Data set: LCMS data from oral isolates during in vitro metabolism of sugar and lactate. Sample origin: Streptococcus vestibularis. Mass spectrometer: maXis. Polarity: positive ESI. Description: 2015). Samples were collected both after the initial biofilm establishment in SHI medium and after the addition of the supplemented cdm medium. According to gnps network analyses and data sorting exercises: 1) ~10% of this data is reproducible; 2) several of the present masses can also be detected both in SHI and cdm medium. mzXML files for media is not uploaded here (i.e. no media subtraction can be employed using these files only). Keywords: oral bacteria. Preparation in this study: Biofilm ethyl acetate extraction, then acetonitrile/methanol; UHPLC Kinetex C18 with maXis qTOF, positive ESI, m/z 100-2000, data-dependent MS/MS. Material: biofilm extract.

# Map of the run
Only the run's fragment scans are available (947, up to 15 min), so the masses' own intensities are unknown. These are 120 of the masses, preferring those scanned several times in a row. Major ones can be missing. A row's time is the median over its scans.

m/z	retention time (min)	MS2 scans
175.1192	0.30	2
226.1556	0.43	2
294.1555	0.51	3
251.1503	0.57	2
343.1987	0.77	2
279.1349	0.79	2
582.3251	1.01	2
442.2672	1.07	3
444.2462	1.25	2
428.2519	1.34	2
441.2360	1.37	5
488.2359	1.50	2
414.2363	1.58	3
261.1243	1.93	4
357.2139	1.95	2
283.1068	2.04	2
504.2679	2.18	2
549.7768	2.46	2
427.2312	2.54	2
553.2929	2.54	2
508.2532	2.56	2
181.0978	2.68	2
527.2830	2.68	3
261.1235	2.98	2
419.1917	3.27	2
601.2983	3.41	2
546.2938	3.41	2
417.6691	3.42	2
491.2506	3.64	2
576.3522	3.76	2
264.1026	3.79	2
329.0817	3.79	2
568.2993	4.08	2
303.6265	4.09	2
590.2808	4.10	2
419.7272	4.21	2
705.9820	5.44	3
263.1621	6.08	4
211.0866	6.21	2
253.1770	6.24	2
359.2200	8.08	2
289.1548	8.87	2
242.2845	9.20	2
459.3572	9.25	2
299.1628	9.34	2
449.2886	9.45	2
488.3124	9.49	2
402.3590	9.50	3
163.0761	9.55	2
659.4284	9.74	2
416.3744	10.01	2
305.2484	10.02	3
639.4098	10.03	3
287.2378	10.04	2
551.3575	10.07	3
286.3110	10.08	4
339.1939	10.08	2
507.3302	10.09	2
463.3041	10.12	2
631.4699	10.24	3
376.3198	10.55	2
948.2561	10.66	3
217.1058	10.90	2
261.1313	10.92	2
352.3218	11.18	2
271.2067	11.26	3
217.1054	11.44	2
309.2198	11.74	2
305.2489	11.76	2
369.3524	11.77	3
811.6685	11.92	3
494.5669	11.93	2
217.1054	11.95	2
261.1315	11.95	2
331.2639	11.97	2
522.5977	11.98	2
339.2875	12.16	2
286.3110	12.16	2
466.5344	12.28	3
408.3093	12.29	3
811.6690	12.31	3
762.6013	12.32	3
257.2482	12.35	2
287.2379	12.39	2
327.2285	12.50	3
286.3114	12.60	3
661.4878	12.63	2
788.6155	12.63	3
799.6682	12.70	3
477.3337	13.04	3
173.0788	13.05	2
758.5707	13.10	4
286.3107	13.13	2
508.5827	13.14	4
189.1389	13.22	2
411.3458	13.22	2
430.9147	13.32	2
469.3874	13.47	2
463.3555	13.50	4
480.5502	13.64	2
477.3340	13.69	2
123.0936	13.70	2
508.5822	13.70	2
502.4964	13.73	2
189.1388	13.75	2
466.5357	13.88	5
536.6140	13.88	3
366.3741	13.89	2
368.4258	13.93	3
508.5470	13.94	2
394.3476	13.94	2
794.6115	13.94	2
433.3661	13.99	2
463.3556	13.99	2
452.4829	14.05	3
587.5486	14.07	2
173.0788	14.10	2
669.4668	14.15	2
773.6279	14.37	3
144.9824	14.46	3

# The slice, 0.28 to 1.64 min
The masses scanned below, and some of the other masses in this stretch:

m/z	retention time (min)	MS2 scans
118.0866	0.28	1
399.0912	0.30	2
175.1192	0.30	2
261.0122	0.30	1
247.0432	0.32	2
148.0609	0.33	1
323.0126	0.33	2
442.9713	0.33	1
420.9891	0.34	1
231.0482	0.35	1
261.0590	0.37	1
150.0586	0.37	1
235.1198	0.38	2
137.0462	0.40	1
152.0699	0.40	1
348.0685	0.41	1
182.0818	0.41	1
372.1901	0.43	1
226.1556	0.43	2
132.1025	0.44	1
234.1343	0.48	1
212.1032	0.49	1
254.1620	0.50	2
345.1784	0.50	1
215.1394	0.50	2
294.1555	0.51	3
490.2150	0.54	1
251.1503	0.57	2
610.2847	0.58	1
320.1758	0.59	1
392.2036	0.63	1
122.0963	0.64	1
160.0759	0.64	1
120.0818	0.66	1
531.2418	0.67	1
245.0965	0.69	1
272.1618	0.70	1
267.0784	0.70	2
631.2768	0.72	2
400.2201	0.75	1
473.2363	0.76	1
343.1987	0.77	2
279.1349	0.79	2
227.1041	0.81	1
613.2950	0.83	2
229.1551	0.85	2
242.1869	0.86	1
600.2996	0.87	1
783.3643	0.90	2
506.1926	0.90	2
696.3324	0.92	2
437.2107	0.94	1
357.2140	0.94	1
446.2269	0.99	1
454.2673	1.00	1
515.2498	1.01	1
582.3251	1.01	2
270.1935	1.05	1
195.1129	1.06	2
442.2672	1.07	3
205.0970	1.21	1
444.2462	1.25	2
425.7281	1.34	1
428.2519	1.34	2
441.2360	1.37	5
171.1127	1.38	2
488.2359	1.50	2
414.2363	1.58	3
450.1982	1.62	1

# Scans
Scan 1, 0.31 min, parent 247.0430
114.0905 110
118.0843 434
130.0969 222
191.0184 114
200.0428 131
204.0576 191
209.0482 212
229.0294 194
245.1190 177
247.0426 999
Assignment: Precursor loses H2O to 229.0294.

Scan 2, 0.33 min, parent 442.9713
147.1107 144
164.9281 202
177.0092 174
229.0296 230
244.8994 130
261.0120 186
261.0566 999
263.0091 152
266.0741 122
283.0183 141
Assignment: Low-mass fragments fit 147.1107 C6H15N2O2+.

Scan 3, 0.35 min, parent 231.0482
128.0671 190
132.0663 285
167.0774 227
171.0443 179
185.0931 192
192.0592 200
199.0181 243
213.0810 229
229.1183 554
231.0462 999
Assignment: No annotation.

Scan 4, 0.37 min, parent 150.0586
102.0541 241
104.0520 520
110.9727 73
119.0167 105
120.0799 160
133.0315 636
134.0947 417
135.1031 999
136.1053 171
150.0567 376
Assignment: Composition C5H12NO2S+; not identified further.

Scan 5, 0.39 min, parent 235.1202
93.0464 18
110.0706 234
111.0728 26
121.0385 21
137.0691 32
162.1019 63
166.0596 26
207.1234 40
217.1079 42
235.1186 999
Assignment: Likely Cyclo(his-pro), O=C1C(Cc2cnc[nH]2)N=C(O)C2CCCN12 (C11H14N4O2, [M+H]+). Estimated probability 0.84. Class: Carboxylic acids and derivatives.
Ranked candidates for C11H14N4O2 [M+H]+:
Cyclo(his-pro), O=C1C(Cc2cnc[nH]2)N=C(O)C2CCCN12 0.84
other 0.16
Peaks:
93.0464 C5H5N2+
110.0706 C5H8N3+ histidine immonium
121.0385 C6H5N2O+
137.0691 C7H9N2O+
162.1019 C9H12N3+
166.0596 C7H8N3O2+
207.1234 C10H15N4O+
217.1079 C11H13N4O+
235.1186 precursor

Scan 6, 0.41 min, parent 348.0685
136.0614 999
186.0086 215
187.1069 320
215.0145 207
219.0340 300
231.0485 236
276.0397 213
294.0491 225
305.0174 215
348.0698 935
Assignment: Not annotated.

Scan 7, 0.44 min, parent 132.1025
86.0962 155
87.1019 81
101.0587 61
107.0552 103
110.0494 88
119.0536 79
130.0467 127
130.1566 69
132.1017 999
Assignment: Ion C6H14NO2+, likely [M+H]+ of C6H13NO2; structure open.

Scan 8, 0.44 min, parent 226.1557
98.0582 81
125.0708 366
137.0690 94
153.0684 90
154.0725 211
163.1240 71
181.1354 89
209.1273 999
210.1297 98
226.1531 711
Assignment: Ion C11H20N3O2+, likely [M+H]+ of C11H19N3O2; structure open. Estimated probability 0.84. Class: Carboxylic acids and derivatives. A better scan would help confirm this.
Ranked candidates for C11H19N3O2 [M+H]+:
NCCCCC1NC(=O)C2CCCN2C1=O 0.35
other 0.65
Peaks:
98.0582 C5H8NO+
125.0708 C6H9N2O+
137.0690 C7H9N2O+
163.1240 C10H15N2+
209.1273 C11H17N2O2+
226.1531 precursor

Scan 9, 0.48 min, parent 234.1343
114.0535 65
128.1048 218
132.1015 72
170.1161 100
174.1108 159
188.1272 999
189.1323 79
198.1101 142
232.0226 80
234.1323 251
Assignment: Ion C10H20NO5+, likely [M+H]+ of C10H19NO5; structure open. Estimated probability 0.88. Class: Carboxylic acids and derivatives.
Peaks:
114.0535 C5H8NO2+
128.1048 C7H14NO+
132.1015 C6H14NO2+
170.1161 C9H16NO2+
174.1108 C8H16NO3+
188.1272 C9H18NO3+
198.1101 C10H16NO3+
234.1323 precursor

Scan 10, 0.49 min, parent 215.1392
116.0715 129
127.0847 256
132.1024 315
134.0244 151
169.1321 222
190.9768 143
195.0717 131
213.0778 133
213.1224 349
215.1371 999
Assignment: Precursor loses CH2O2 to 169.1321. Ranked ion formulas (unconfirmed): C10H19N2O3+ 0.63. If right, neutral C10H18N2O3, [M+H]+. Under C10H19N2O3+: fragment formulas: 169.1321 C9H17N2O+, 132.1024 C6H14NO2+, 127.0847 C6H11N2O+, 116.0715 C5H10NO2+.

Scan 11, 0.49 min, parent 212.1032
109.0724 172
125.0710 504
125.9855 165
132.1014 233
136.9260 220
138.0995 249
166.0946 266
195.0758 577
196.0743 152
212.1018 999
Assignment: Best ion formula, uncertain: C9H14N3O3+.

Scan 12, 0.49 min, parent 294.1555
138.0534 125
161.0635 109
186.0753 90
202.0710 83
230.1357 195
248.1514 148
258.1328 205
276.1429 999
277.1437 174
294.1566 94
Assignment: Ion C12H24NO7+, likely [M+H]+ of C12H23NO7; structure open. Estimated probability 0.82.
Peaks:
138.0534 C7H8NO2+
230.1357 C11H20NO4+
248.1514 C11H22NO5+
258.1328 C12H20NO5+
276.1429 C12H22NO6+
294.1566 precursor

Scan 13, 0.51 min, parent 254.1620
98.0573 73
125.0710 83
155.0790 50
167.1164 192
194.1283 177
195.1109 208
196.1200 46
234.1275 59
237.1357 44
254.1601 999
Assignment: Tentatively Verpacamide A, NC(N)=NCCCC1NC(=O)C2CCCN2C1=O or a related isomer (C11H19N5O2, [M+H]+). Estimated probability 0.65. Class: Carboxylic acids and derivatives. A better scan would help confirm this.
Peaks:
125.0710 C6H9N2O+
167.1164 C9H15N2O+
194.1283 C10H16N3O+
196.1200 C8H14N5O+
237.1357 C11H17N4O2+
254.1601 precursor

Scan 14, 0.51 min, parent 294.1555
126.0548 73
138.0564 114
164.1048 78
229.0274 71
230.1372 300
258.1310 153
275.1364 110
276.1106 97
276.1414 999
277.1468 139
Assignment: Best ion formula, uncertain: C12H24NO7+. Estimated probability 0.63.
Peaks:
126.0548 C6H8NO2+
138.0564 C7H8NO2+
230.1372 C11H20NO4+
258.1310 C12H20NO5+
276.1414 C12H22NO6+

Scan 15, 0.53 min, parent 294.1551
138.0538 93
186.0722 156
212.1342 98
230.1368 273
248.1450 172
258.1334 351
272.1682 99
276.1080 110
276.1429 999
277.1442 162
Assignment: Ion C12H24NO7+, likely [M+H]+ of C12H23NO7; structure open. A better scan would help confirm this. Estimated probability 0.76.
Peaks:
138.0538 C7H8NO2+
230.1368 C11H20NO4+
258.1334 C12H20NO5+
276.1429 C12H22NO6+

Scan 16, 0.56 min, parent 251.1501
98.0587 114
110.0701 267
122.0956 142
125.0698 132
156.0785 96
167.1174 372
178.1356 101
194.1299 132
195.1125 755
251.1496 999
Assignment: Ion C12H19N4O2+, likely [M+H]+ of C12H18N4O2; structure open. Estimated probability 0.80. Class: Carboxylic acids and derivatives. A better scan would help confirm this.
Ranked candidates for C12H18N4O2 [M+H]+:
Cyclo(histidyl-leucyl), CC(C)CC1NC(=O)C(Cc2cnc[nH]2)NC1=O 0.30
other 0.70
Peaks:
98.0587 C5H8NO+
110.0701 C5H8N3+
122.0956 C8H12N+
125.0698 C6H9N2O+
156.0785 C11H10N+
167.1174 C9H15N2O+
195.1125 C10H15N2O2+
251.1496 precursor

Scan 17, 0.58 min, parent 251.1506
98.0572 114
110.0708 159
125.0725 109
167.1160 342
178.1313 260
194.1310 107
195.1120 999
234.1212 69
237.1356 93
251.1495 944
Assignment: Ion C12H19N4O2+, likely [M+H]+ of C12H18N4O2; structure open. Estimated probability 0.79. Class: Carboxylic acids and derivatives.
Ranked candidates for C12H18N4O2 [M+H]+:
Cyclo(histidyl-leucyl), CC(C)CC1NC(=O)C(Cc2cnc[nH]2)NC1=O 0.37
other 0.63
Peaks:
110.0708 C5H8N3+
125.0725 C6H9N2O+
167.1160 C9H15N2O+
195.1120 C10H15N2O2+
234.1212 C12H16N3O2+
237.1356 C11H17N4O2+
251.1495 precursor

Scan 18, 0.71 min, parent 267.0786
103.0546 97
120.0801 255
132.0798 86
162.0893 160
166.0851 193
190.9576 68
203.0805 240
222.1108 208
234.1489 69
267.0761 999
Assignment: Best ion formula, uncertain: C10H16N2NaO3S+. A better scan would help confirm this.

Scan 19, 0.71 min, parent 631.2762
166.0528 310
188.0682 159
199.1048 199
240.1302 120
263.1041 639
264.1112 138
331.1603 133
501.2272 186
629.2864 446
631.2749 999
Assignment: No confident match or formula.

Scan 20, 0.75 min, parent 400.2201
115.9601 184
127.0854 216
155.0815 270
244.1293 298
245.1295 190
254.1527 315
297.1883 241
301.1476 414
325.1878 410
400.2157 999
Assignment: Ion C17H30N5O6+, likely [M+H]+ of C17H29N5O6; structure open. A better scan would help confirm this. Estimated probability 0.74.
Ranked candidates for C17H29N5O6 [M+H]+:
CC(NC(=O)C1CCCN1C(=O)CNC(=O)C(N)C(C)C)C(=O)NCC(=O)O (in silico) 0.16
other 0.84
Peaks:
127.0854 C6H11N2O+
155.0815 C7H11N2O2+
244.1293 C10H18N3O4+
245.1295 C14H17N2O2+
301.1476 C12H21N4O5+
325.1878 C15H25N4O4+

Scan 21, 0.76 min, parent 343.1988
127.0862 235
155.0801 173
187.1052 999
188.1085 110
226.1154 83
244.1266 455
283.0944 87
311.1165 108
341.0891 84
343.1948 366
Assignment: Ion C15H27N4O5+, likely [M+H]+ of C15H26N4O5; structure open. Estimated probability 0.83. Class: Polypeptides. A better scan would help confirm this.
Ranked candidates for C15H26N4O5 [M+H]+:
CC(NC(=O)C1CCCN1C(=O)CNC(=O)C(N)C(C)C)C(=O)O (in silico) 0.18
other 0.82
Peaks:
127.0862 C6H11N2O+
155.0801 C7H11N2O2+
187.1052 C8H15N2O3+
244.1266 C10H18N3O4+
343.1948 precursor

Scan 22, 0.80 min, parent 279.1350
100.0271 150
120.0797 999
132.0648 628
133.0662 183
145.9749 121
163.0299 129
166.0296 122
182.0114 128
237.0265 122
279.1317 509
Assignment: Best ion formula, uncertain: C14H19N2O4+. Estimated probability 0.58.
Ranked candidates for C14H18N2O4 [M+H]+:
NC(Cc1ccccc1)C(=O)N1CC(O)CC1C(=O)O 0.48
other 0.52
Peaks:
120.0797 C8H10N+
132.0648 C5H10NO3+
279.1317 precursor

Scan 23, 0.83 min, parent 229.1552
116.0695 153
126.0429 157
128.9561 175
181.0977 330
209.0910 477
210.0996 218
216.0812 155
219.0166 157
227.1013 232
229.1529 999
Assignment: Low-mass fragments fit 116.0695 C5H10NO2+.

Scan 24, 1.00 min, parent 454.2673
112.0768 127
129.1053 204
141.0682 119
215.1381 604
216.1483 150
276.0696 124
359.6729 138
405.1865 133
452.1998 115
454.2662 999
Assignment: Ion C21H36N5O6+, likely [M+H]+ of C21H35N5O6; structure open. Estimated probability 0.88. Class: Polypeptides. A better scan would help confirm this.
Ranked candidates for C21H35N5O6 [M+H]+:
CC(C)C(NC(=O)C1CCCN1C(=O)C(CCCCN)NC(=O)C1CCC(=O)N1)C(=O)O (in silico) 0.18
other 0.82
Peaks:
112.0768 C6H10NO+
141.0682 C11H9+
215.1381 C10H19N2O3+
216.1483 C13H18N3+
454.2662 precursor

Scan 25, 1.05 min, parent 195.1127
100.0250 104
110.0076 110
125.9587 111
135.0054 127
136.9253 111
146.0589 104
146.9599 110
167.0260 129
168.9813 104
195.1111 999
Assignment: Best ion formula, uncertain: C10H15N2O2+. A better scan would help confirm this.

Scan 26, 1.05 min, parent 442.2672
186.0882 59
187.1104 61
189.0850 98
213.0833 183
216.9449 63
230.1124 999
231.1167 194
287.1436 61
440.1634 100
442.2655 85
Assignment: Ion C20H36N5O6+, likely [M+H]+ of C20H35N5O6; structure open. A better scan would help confirm this. Estimated probability 0.92.
Ranked candidates for C20H35N5O6 [M+H]+:
CCC(C)C(N)C(=O)NC(C(=O)N1CCCC1C(=O)NC(CC(N)=O)C(=O)O)C(C)C (in silico) 0.09
CC(C)CC(N)C(=O)NC(C(=O)N1CCCC1C(=O)NC(CC(N)=O)C(=O)O)C(C)C (in silico) 0.06
other 0.85
Peaks:
187.1104 C13H15O+
213.0833 C4H13N4O6+
230.1124 C9H16N3O4+
442.2655 precursor

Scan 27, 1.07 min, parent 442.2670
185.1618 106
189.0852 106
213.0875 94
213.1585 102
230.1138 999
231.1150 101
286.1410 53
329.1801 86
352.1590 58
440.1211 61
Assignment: Ion C20H36N5O6+, likely [M+H]+ of C20H35N5O6; structure open. A better scan would help confirm this. Estimated probability 0.93.
Ranked candidates for C20H35N5O6 [M+H]+:
CCC(C)C(N)C(=O)NC(C(=O)N1CCCC1C(=O)NC(CC(N)=O)C(=O)O)C(C)C (in silico) 0.09
CC(C)CC(N)C(=O)NC(C(=O)N1CCCC1C(=O)NC(CC(N)=O)C(=O)O)C(C)C (in silico) 0.06
other 0.85
Peaks:
213.0875 C9H13N2O4+
213.1585 C11H21N2O2+
230.1138 C9H16N3O4+
329.1801 C14H25N4O5+

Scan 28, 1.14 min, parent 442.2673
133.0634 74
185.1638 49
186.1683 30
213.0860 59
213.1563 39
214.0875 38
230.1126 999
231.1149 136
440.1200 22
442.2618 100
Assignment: Ion C20H36N5O6+, likely [M+H]+ of C20H35N5O6; structure open. Estimated probability 0.96.
Ranked candidates for C20H35N5O6 [M+H]+:
CCC(C)C(N)C(=O)NC(C(=O)N1CCCC1C(=O)NC(CC(N)=O)C(=O)O)C(C)C (in silico) 0.10
CC(C)CC(N)C(=O)NC(C(=O)N1CCCC1C(=O)NC(CC(N)=O)C(=O)O)C(C)C (in silico) 0.07
other 0.83
Peaks:
133.0634 C9H9O+
185.1638 C10H21N2O+
213.0860 C9H13N2O4+
230.1126 C9H16N3O4+
442.2618 precursor

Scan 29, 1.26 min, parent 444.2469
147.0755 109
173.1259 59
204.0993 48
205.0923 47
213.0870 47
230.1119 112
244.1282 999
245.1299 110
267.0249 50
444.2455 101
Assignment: Ion C19H34N5O7+, likely [M+H]+ of C19H33N5O7; structure open. A better scan would help confirm this. Estimated probability 0.91.
Ranked candidates for C19H33N5O7 [M+H]+:
CCC(C)C(NC(=O)C(N)CO)C(=O)N1CCCC1C(=O)NC(CCC(N)=O)C(=O)O (in silico) 0.11
CC(C)CC(NC(=O)C(N)CO)C(=O)N1CCCC1C(=O)NC(CCC(N)=O)C(=O)O (in silico) 0.06
other 0.83
Peaks:
147.0755 C5H11N2O3+
205.0923 C6H13N4O4+
213.0870 C9H13N2O4+
230.1119 C9H16N3O4+
244.1282 C10H18N3O4+
444.2455 precursor

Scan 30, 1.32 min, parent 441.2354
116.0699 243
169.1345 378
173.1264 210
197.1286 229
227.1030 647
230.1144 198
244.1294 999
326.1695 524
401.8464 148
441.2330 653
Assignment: Ion C20H33N4O7+, likely [M+H]+ of C20H32N4O7; structure open. Estimated probability 0.92. Class: Polypeptides. A better scan would help confirm this.
Ranked candidates for C20H32N4O7 [M+H]+:
CC(C)C(NC(=O)C1CCCN1)C(=O)NC(CCC(=O)O)C(=O)N1CCCC1C(=O)O (in silico) 0.20
other 0.80
Peaks:
116.0699 C5H10NO2+
169.1345 C9H17N2O+
173.1264 C8H17N2O2+
197.1286 C10H17N2O2+
227.1030 C10H15N2O4+
244.1294 C10H18N3O4+
326.1695 C15H24N3O5+
441.2330 precursor

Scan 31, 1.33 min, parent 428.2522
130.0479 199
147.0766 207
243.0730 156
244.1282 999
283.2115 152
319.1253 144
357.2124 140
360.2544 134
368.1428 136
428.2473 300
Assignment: Ion C19H34N5O6+, likely [M+H]+ of C19H33N5O6; structure open. Estimated probability 0.92. Class: Polypeptides. A better scan would help confirm this.
Ranked candidates for C19H33N5O6 [M+H]+:
CCC(C)C(NC(=O)C(C)N)C(=O)N1CCCC1C(=O)NC(CCC(N)=O)C(=O)O (in silico) 0.12
CC(C)CC(NC(=O)C(C)N)C(=O)N1CCCC1C(=O)NC(CCC(N)=O)C(=O)O (in silico) 0.08
other 0.80
Peaks:
147.0766 C5H11N2O3+
243.0730 C8H11N4O5+
244.1282 C10H18N3O4+
283.2115 C14H27N4O2+
357.2124 C16H29N4O5+
428.2473 precursor

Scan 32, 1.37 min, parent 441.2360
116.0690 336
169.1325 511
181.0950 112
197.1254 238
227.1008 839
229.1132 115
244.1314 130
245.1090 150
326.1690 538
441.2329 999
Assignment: Ion C20H33N4O7+, likely [M+H]+ of C20H32N4O7; structure open. Estimated probability 0.92. Class: Polypeptides.
Ranked candidates for C20H32N4O7 [M+H]+:
CC(C)C(NC(=O)C1CCCN1)C(=O)NC(CCC(=O)O)C(=O)N1CCCC1C(=O)O (in silico) 0.22
other 0.78
Peaks:
169.1325 C9H17N2O+
181.0950 C9H13N2O2+
197.1254 C5H17N4O4+
229.1132 C5H17N4O6+
245.1090 C5H17N4O7+
326.1690 C15H24N3O5+
441.2329 precursor

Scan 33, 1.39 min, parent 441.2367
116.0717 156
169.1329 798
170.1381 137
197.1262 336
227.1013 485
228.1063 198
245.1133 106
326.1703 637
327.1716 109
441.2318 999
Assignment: Ion C20H33N4O7+, likely [M+H]+ of C20H32N4O7; structure open. Estimated probability 0.93. Class: Polypeptides. A better scan would help confirm this.
Ranked candidates for C20H32N4O7 [M+H]+:
CC(C)C(NC(=O)C1CCCN1)C(=O)NC(CCC(=O)O)C(=O)N1CCCC1C(=O)O (in silico) 0.20
other 0.80
Peaks:
116.0717 C5H10NO2+
169.1329 C9H17N2O+
227.1013 C10H15N2O4+
245.1133 C10H17N2O5+
326.1703 C15H24N3O5+
441.2318 precursor

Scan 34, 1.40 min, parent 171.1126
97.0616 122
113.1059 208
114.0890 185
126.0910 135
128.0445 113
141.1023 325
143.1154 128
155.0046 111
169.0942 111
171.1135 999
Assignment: Best ion formula, uncertain: C8H15N2O2+.

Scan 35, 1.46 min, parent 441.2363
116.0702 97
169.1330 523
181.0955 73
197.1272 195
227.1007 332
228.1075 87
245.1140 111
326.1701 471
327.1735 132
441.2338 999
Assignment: Ion C20H33N4O7+, likely [M+H]+ of C20H32N4O7; structure open. Estimated probability 0.96.
Ranked candidates for C20H32N4O7 [M+H]+:
CC(C)C(NC(=O)C1CCCN1)C(=O)NC(CCC(=O)O)C(=O)N1CCCC1C(=O)O (in silico) 0.15
other 0.85
Peaks:
116.0702 C5H10NO2+
169.1330 C9H17N2O+
181.0955 C9H13N2O2+
197.1272 C10H17N2O2+
228.1075 C7H18NO7+
326.1701 C15H24N3O5+
441.2338 precursor

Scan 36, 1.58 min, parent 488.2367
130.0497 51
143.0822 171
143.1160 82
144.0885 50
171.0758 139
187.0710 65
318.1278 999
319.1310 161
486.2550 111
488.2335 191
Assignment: Tentatively Cc1ncsc1-c1ccc(CNC(=O)C2CC(O)CN2C(=O)C(NC(=O)CN)C(C)(C)C)cc1 or a related isomer (C24H33N5O4S, [M+H]+). A better scan would help confirm this. Estimated probability 0.66.
Peaks:
130.0497 C5H8NO3+
143.0822 C6H11N2O2+
171.0758 C7H11N2O3+
187.0710 C7H11N2O4+
488.2335 precursor

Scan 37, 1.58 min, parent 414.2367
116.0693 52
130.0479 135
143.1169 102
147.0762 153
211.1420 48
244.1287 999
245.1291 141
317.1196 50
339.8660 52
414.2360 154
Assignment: Ion C18H32N5O6+, likely [M+H]+ of C18H31N5O6; structure open. A better scan would help confirm this. Estimated probability 0.76.
Ranked candidates for C18H31N5O6 [M+H]+:
CCC(C)C(NC(=O)CN)C(=O)N1CCCC1C(=O)NC(CCC(N)=O)C(=O)O (in silico) 0.08
CC(C)CC(NC(=O)CN)C(=O)N1CCCC1C(=O)NC(CCC(N)=O)C(=O)O (in silico) 0.04
other 0.88
Peaks:
116.0693 C5H10NO2+
143.1169 C7H15N2O+
147.0762 C5H11N2O3+
244.1287 C10H18N3O4+
414.2360 precursor

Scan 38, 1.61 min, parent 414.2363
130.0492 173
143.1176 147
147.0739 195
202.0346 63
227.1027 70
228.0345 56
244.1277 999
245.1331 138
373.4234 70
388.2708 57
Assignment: Ion C18H32N5O6+, likely [M+H]+ of C18H31N5O6; structure open. Estimated probability 0.86. Class: Polypeptides. A better scan would help confirm this.
Ranked candidates for C18H31N5O6 [M+H]+:
CCC(C)C(NC(=O)CN)C(=O)N1CCCC1C(=O)NC(CCC(N)=O)C(=O)O (in silico) 0.09
CC(C)CC(NC(=O)CN)C(=O)N1CCCC1C(=O)NC(CCC(N)=O)C(=O)O (in silico) 0.04
other 0.87
Peaks:
130.0492 C5H8NO3+
143.1176 C7H15N2O+
227.1027 C10H15N2O4+
228.0345 C6H6N5O5+
244.1277 C10H18N3O4+

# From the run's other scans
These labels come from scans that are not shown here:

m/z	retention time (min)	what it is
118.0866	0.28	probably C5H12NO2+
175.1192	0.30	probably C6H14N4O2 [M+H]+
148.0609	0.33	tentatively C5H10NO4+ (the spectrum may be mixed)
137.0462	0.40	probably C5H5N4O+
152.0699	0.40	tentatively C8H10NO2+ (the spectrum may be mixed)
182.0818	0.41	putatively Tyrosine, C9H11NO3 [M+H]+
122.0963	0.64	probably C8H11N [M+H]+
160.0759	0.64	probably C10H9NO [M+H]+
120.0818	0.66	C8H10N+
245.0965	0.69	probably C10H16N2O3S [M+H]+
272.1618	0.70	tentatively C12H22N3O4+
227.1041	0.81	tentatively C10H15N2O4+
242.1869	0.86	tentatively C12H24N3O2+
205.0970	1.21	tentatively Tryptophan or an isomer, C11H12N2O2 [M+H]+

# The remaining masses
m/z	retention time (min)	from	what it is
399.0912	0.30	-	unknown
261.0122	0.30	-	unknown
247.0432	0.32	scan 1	unknown
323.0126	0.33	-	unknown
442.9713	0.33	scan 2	unknown
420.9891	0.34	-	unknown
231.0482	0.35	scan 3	unknown
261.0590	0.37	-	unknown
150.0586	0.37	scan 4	probably C5H12NO2S+
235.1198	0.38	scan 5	likely Cyclo(his-pro), C11H14N4O2 [M+H]+
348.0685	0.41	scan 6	unknown
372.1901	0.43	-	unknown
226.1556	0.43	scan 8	probably C11H19N3O2 [M+H]+
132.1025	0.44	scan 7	probably C6H13NO2 [M+H]+
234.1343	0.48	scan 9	probably C10H19NO5 [M+H]+
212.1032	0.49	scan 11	tentatively C9H14N3O3+
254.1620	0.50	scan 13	tentatively Verpacamide A or an isomer, C11H19N5O2 [M+H]+
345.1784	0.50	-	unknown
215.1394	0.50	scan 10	unknown
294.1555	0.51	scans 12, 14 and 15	probably C12H23NO7 [M+H]+
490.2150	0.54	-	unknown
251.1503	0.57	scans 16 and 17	probably C12H18N4O2 [M+H]+
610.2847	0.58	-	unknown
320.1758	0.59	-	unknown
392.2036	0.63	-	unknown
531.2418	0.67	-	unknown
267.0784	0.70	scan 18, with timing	probably [M+Na]+ of the molecule that gives 245.0965 (C10H16N2O3S)
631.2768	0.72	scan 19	unknown
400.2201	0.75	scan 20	probably C17H29N5O6 [M+H]+
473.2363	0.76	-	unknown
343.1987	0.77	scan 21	probably C15H26N4O5 [M+H]+
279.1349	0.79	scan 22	tentatively C14H19N2O4+
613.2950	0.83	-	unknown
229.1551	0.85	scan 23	unknown
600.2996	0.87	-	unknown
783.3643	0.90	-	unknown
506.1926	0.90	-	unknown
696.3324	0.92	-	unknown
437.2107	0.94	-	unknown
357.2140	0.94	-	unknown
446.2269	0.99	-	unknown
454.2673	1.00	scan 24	probably C21H35N5O6 [M+H]+
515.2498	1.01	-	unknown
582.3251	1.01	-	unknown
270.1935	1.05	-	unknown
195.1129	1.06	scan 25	tentatively C10H15N2O2+
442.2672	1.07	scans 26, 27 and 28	probably C20H35N5O6 [M+H]+
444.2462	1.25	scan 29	probably C19H33N5O7 [M+H]+
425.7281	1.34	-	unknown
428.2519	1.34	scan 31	probably C19H33N5O6 [M+H]+
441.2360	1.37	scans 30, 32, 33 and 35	probably C20H32N4O7 [M+H]+
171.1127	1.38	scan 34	tentatively C8H15N2O2+
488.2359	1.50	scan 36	tentatively Cc1ncsc1-c1ccc(CNC(=O)C2CC(O)CN2C(=O)C(NC(=O)CN)C(C)(C)C)cc1 or an isomer, C24H33N5O4S [M+H]+
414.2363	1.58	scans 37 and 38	probably C18H31N5O6 [M+H]+
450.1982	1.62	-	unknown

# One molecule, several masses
- At 0.69 min, 2 masses probably come from one molecule, C10H16N2O3S: 245.0965 [M+H]+ and 267.0784 [M+Na]+.